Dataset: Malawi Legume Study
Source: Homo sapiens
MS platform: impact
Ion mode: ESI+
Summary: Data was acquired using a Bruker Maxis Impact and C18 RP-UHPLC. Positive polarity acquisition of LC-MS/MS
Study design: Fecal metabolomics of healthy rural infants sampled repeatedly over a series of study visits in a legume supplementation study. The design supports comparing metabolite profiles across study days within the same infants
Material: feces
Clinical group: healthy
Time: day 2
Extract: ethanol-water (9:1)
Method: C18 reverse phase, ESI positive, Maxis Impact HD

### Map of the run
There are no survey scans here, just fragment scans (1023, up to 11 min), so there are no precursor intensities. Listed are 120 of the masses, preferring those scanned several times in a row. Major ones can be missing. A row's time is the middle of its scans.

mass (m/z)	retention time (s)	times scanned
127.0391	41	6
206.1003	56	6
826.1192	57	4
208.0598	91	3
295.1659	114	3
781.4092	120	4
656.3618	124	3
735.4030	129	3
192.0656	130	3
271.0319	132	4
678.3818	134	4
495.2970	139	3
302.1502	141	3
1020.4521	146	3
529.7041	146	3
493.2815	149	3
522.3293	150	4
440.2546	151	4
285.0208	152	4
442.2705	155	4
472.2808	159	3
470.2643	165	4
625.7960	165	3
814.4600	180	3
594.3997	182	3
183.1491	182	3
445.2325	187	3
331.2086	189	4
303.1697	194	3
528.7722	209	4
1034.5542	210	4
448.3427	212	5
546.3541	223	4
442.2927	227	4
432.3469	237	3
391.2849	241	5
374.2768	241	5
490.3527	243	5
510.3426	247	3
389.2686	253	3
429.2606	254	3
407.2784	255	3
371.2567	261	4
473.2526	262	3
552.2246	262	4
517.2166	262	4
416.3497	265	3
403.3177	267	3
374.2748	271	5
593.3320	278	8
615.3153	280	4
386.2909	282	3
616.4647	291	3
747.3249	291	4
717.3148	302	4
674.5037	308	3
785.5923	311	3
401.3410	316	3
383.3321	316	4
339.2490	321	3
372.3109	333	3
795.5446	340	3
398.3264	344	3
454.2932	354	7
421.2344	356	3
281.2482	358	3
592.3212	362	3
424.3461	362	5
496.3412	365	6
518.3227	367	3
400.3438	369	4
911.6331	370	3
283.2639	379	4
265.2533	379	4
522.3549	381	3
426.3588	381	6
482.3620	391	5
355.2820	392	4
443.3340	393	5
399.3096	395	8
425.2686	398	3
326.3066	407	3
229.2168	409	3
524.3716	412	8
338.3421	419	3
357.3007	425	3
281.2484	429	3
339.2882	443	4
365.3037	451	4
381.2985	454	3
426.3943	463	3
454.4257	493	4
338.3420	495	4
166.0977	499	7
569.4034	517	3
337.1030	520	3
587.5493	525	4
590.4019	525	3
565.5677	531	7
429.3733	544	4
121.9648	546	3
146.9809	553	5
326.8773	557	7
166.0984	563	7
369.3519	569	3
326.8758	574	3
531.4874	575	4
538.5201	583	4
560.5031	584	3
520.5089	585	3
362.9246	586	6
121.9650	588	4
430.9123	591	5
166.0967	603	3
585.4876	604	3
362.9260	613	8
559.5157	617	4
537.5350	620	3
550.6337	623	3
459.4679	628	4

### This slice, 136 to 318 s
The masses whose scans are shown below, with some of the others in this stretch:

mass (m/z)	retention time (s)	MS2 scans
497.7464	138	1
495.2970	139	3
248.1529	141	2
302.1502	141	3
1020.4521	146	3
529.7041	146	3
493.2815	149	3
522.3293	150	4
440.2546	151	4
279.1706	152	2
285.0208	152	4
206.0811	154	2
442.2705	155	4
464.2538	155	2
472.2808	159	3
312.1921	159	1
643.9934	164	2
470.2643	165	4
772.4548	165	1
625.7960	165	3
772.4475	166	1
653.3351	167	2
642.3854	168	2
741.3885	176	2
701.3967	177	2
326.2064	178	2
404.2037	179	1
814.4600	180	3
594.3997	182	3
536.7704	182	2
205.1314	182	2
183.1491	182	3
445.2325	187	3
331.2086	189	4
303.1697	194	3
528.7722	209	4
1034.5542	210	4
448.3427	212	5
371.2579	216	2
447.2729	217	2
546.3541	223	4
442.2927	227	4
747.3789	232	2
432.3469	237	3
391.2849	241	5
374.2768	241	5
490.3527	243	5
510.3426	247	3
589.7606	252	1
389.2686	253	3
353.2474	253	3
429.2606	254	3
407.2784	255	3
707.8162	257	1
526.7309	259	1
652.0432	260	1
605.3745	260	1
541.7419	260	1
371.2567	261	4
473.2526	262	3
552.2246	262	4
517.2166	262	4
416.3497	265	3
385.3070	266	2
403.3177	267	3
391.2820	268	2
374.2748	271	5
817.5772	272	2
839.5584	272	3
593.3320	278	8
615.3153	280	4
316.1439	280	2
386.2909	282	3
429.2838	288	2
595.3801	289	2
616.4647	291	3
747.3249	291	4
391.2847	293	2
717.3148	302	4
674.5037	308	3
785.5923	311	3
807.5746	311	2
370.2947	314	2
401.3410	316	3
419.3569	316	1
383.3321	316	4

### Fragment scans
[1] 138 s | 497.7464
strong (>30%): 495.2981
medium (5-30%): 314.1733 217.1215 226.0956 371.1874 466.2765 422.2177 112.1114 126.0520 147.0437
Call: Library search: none. Formula: undetermined. Fragments with one fitting formula: 112.1114 C7H14N+.

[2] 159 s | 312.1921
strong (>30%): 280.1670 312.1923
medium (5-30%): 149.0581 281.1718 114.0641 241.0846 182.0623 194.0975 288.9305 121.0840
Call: Ion formula probably C15H26N3O4+. The call may need more than this one scan.

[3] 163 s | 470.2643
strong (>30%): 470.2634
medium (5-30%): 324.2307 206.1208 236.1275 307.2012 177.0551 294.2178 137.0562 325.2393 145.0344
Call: Ion formula probably C26H36N3O5+. This scan alone may not settle the call.

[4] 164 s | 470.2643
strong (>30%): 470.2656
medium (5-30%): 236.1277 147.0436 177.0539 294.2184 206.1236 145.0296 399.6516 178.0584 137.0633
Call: Ion formula probably C26H36N3O5+. This scan alone may not settle the call.

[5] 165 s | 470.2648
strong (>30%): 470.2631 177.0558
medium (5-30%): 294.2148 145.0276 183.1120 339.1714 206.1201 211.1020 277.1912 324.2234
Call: Ion C26H36N3O5+, likely [M+H]+ of C26H35N3O5; structure open.

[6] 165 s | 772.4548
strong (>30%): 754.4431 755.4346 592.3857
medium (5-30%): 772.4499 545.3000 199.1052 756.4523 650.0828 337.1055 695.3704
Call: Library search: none. Formula: undetermined. Losses from the precursor: H2O to 754.4431.

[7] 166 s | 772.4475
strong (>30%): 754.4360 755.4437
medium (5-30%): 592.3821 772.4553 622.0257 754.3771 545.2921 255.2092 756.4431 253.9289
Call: Ion formula probably C39H66NO14+.
Annotated peaks:
- 754.4360 C39H64NO13+
- 755.4437 C39H65NO13+•
- 772.4553 C39H66NO14+ (precursor)

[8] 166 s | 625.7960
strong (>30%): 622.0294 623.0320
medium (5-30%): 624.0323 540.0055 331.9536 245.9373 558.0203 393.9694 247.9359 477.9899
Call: Reads as inorganic or metal-containing ion.

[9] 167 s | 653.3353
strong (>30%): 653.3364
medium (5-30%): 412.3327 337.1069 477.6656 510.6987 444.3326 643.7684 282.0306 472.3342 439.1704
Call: Ion formula probably C28H54NaO15+. Another ion of the same compound would help confirm this.

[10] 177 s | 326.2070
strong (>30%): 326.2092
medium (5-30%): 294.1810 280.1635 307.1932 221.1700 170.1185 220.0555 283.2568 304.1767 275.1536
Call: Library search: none. Formula: undetermined. Losses from the precursor: CH4O to 294.1810.

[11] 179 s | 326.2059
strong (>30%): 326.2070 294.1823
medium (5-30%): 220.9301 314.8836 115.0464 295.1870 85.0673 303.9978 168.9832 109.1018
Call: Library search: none. Formula: undetermined. Fragments with one fitting formula: 109.1018 C8H13+.

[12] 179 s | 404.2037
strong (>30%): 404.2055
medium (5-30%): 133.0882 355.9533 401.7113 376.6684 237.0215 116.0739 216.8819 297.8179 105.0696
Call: Ion formula probably C20H31NNaO6+. Another ion of the same compound would help confirm this.

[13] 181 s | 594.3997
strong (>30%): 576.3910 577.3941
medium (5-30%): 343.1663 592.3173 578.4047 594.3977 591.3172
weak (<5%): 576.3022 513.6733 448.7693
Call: Ion C33H56NO8+, likely [M+H]+ of C33H55NO8; structure open.
Annotated peaks:
- 576.3910 C33H54NO7+
- 594.3977 C33H56NO8+ (precursor)

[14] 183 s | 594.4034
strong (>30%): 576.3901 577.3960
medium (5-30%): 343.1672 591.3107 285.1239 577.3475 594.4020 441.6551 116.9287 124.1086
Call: Ion formula probably C33H56NO8+. This scan alone may not settle the call.
Annotated peaks:
- 576.3901 C33H54NO7+
- 594.4020 C33H56NO8+ (precursor)

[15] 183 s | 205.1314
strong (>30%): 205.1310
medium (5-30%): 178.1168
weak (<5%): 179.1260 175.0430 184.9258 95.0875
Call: Composition C10H18N2NaO+; not identified further. This scan alone may not settle the call.

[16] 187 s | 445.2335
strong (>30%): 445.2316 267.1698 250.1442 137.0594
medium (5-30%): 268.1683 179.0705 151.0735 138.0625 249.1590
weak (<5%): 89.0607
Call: Tentatively JBIR-94, COc1cc(CCC(=O)NCCCCNC(=O)CCc2ccc(O)c(OC)c2)ccc1O or a related isomer (C24H32N2O6, [M+H]+).
Annotated peaks:
- 137.0594 C8H9O2+
- 179.0705 C10H11O3+
- 249.1590 C14H21N2O2+
- 250.1442 C14H20NO3+
- 267.1698 C14H23N2O3+
- 268.1683 C18H22NO+
- 445.2316 C24H33N2O6+ (precursor)
Candidates for C24H32N2O6 [M+H]+, with the chance of each:
- JBIR-94, COc1cc(CCC(=O)NCCCCNC(=O)CCc2ccc(O)c(OC)c2)ccc1O (40%)
- other (60%)

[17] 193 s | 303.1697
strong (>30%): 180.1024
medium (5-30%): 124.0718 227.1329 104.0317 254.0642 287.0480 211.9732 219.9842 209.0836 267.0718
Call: Ion formula probably C17H23N2O3+.
Annotated peaks:
- 180.1024 C10H14NO2+

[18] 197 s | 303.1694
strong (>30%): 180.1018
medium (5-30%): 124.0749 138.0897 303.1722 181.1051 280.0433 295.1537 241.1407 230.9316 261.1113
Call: Ion C17H23N2O3+, likely [M+H]+ of C17H22N2O3; structure open. This scan alone may not settle the call.
Annotated peaks:
- 124.0749 C7H10NO+
- 180.1018 C10H14NO2+
- 303.1722 C17H23N2O3+ (precursor)

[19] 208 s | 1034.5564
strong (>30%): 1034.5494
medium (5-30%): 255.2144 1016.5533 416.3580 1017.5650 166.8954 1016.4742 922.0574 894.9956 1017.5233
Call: Composition C50H84NO21+; not identified further. This scan alone may not settle the call.

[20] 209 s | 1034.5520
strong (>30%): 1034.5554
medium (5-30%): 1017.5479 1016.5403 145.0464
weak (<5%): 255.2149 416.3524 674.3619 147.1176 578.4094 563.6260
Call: Tentatively Tomatine, CC1CCC2(NC1)OC1CC3C4CCC5CC(OC6OC(CO)C(OC7OC(CO)C(O)C(OC8OCC(O)C(O)C8O)C7OC7OC(CO)C(O)C(O)C7O)C(O)C6O)CCC5(C)C4CCC3(C)C1C2C or a related isomer (C50H83NO21, [M+H]+).

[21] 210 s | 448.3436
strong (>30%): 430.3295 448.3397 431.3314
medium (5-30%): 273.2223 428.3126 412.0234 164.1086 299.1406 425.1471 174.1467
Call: Ion formula probably C27H46NO4+.
Annotated peaks:
- 273.2223 C19H29O+
- 430.3295 C27H44NO3+
- 448.3397 C27H46NO4+ (precursor)

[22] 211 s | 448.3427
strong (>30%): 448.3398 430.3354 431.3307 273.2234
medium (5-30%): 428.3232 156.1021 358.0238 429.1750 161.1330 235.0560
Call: Ion formula probably C27H46NO4+.

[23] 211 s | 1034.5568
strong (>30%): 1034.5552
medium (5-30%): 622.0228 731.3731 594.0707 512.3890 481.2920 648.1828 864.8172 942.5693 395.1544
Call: Composition C50H84NO21+; not identified further. This scan alone may not settle the call.

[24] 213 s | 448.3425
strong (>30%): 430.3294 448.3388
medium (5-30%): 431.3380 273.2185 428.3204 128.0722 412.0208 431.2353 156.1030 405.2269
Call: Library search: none. Ranked ion formulas (unconfirmed): C27H46NO4+, score 0.69. The first would be C27H45NO4 as [M+H]+.

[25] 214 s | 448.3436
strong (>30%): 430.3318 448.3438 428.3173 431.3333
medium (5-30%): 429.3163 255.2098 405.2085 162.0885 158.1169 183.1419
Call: Composition C27H46NO4+; not identified further. This scan alone may not settle the call.

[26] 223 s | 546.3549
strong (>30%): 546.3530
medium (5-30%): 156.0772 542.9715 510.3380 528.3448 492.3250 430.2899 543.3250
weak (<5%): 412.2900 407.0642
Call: Composition C30H48N3O6+; not identified further. This scan alone may not settle the call.

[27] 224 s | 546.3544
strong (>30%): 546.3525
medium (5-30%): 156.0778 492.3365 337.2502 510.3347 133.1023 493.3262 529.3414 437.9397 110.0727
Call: Composition C30H48N3O6+; not identified further. This scan alone may not settle the call.

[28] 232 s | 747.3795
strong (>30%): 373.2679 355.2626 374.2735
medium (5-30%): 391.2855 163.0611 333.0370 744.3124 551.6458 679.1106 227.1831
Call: Ion formula probably C36H59O16+. This scan alone may not settle the call. Much of the strong signal is not assigned to this ion.

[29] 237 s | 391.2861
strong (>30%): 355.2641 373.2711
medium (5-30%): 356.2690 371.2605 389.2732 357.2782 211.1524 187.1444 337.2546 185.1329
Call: Composition C24H39O4+; not identified further. This scan alone may not settle the call.
Annotated peaks:
- 185.1329 C14H17+
- 355.2641 C24H35O2+
Candidates for C24H38O4 [M+H]+, with the chance of each:
- 3a,7k-chenodeoxy-cholic-acid, CC(CCC(=O)O)C1CCC2C3C(=O)CC4CC(O)CCC4(C)C3CCC12C (9%)
- CC(CCC(=O)O)C1CCC2C3CC(=O)C4CC(O)CCC4(C)C3CCC12C (6%)
- 3beta-Hydroxy-11-oxo-5beta-cholan-24-oic Acid, CC(CCC(=O)O)C1CCC2C3CCC4CC(O)CCC4(C)C3C(=O)CC12C (3%)
- other (82%)

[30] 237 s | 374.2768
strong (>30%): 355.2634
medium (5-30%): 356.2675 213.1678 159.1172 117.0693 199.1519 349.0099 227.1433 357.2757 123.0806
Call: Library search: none. Formula: undetermined. Fragments with one fitting formula: 159.1172 C12H15+, 123.0806 C8H11O+, 117.0693 C9H9+.

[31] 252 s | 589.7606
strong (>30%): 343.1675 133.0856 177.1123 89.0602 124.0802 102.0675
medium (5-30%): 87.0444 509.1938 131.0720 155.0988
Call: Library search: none. Formula: undetermined. Fragments with one fitting formula: 89.0602 C4H9O2+, 87.0444 C4H7O2+. Possible markers: 89.0602 (polyethylene glycol unit).

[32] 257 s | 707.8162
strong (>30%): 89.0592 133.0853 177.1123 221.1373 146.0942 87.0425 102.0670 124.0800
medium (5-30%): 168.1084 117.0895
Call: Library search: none. Formula: undetermined. Fragments with one fitting formula: 89.0592 C4H9O2+. Possible markers: 89.0592 (polyethylene glycol unit).

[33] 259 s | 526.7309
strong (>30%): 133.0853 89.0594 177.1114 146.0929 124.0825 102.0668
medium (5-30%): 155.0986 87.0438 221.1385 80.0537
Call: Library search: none. Formula: undetermined. Fragments with one fitting formula: 89.0594 C4H9O2+, 87.0438 C4H7O2+. Possible markers: 89.0594 (polyethylene glycol unit).

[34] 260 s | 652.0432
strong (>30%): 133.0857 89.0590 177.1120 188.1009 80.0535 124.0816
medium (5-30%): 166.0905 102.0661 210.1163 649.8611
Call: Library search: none. Formula: undetermined. Fragments with one fitting formula: 102.0661 C3H8N3O+, 89.0590 C4H9O2+. Possible markers: 89.0590 (polyethylene glycol unit).

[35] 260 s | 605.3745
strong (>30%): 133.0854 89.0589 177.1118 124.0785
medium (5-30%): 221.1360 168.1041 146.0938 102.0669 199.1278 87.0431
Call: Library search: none. Formula: undetermined.

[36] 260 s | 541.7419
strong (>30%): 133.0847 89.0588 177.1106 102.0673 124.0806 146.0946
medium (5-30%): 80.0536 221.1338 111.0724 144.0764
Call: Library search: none. Formula: undetermined. Fragments with one fitting formula: 144.0764 C5H10N3O2+.

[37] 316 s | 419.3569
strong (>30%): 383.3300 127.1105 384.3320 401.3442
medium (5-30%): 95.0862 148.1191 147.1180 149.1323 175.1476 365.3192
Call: Ion formula probably C24H51O3S+. This scan alone may not settle the call.

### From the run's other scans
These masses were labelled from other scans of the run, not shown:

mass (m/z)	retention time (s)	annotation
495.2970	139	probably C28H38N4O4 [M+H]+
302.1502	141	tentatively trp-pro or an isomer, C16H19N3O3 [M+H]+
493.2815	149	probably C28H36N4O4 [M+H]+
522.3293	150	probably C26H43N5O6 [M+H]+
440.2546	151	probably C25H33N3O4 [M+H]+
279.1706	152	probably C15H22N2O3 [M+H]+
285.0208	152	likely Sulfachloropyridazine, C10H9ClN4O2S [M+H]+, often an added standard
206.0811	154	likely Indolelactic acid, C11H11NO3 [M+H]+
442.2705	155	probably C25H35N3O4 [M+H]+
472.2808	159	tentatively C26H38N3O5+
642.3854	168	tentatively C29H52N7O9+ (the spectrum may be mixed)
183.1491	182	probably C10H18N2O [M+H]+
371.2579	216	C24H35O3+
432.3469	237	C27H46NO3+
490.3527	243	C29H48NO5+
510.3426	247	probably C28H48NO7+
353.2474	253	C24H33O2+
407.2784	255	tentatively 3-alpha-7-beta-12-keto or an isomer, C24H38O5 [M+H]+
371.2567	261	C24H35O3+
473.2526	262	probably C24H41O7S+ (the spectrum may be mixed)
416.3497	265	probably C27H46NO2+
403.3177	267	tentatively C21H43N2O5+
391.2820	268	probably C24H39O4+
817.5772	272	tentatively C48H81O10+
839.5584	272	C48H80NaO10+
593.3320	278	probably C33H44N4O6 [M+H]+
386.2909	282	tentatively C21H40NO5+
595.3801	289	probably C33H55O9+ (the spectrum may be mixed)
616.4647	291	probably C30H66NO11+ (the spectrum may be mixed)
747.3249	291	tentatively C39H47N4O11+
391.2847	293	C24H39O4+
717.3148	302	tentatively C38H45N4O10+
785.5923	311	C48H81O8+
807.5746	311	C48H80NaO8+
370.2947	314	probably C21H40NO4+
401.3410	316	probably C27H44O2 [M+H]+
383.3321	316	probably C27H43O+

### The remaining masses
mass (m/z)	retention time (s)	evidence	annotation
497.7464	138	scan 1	unassigned
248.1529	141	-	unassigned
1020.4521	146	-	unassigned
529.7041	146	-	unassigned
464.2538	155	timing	probably [M+Na]+ of the molecule that gives 442.2705 (C25H35N3O4)
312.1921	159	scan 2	tentatively C15H26N3O4+
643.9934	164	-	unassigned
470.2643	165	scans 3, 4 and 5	probably C26H35N3O5 [M+H]+
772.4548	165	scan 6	unassigned
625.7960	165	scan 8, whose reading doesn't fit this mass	unassigned
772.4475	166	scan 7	tentatively C39H66NO14+
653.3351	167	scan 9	tentatively C28H54NaO15+
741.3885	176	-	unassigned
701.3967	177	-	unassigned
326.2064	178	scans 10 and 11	unassigned
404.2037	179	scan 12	tentatively C20H31NNaO6+
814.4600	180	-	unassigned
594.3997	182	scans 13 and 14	probably C33H55NO8 [M+H]+
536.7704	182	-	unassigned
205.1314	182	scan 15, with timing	probably [M+Na]+ of the molecule that gives 183.1491 (C10H18N2O)
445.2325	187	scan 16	tentatively JBIR-94 or an isomer, C24H32N2O6 [M+H]+
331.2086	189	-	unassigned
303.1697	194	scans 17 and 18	probably C17H22N2O3 [M+H]+
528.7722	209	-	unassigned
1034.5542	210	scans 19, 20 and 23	tentatively Tomatine or an isomer, C50H83NO21 [M+H]+
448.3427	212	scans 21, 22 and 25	tentatively C27H46NO4+
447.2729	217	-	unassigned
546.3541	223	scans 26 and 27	probably C30H48N3O6+
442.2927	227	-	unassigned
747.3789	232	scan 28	tentatively C36H59O16+ (the spectrum may be mixed)
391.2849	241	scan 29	probably C24H39O4+
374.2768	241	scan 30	unassigned
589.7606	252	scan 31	unassigned
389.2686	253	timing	probably [M+H-H2O]+ of the molecule that gives 407.2784 (tentatively 3-alpha-7-beta-12-keto or an isomer)
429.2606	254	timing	probably [M+Na]+ of the molecule that gives 407.2784 (tentatively 3-alpha-7-beta-12-keto or an isomer)
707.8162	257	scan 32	unassigned
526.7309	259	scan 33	unassigned
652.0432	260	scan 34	unassigned
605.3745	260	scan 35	unassigned
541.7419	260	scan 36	unassigned
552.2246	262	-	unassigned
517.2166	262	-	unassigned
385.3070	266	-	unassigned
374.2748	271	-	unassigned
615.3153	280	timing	probably [M+Na]+ of the molecule that gives 593.3320 (C33H44N4O6)
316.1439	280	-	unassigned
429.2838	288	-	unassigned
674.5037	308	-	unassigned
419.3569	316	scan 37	tentatively C24H51O3S+

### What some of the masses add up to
- At 155 s, 2 masses probably come from one molecule, C25H35N3O4: 442.2705 [M+H]+ and 464.2538 [M+Na]+.
- At 182 s, 2 masses probably come from one molecule, C10H18N2O: 183.1491 [M+H]+ and 205.1314 [M+Na]+.
- At 255 s, 3 masses probably come from one molecule, tentatively 3-alpha-7-beta-12-keto or an isomer (C24H38O5): 407.2784 [M+H]+, 429.2606 [M+Na]+ and 389.2686 [M+H-H2O]+.
- At 278 s, 2 masses probably come from one molecule, C33H44N4O6: 593.3320 [M+H]+ and 615.3153 [M+Na]+.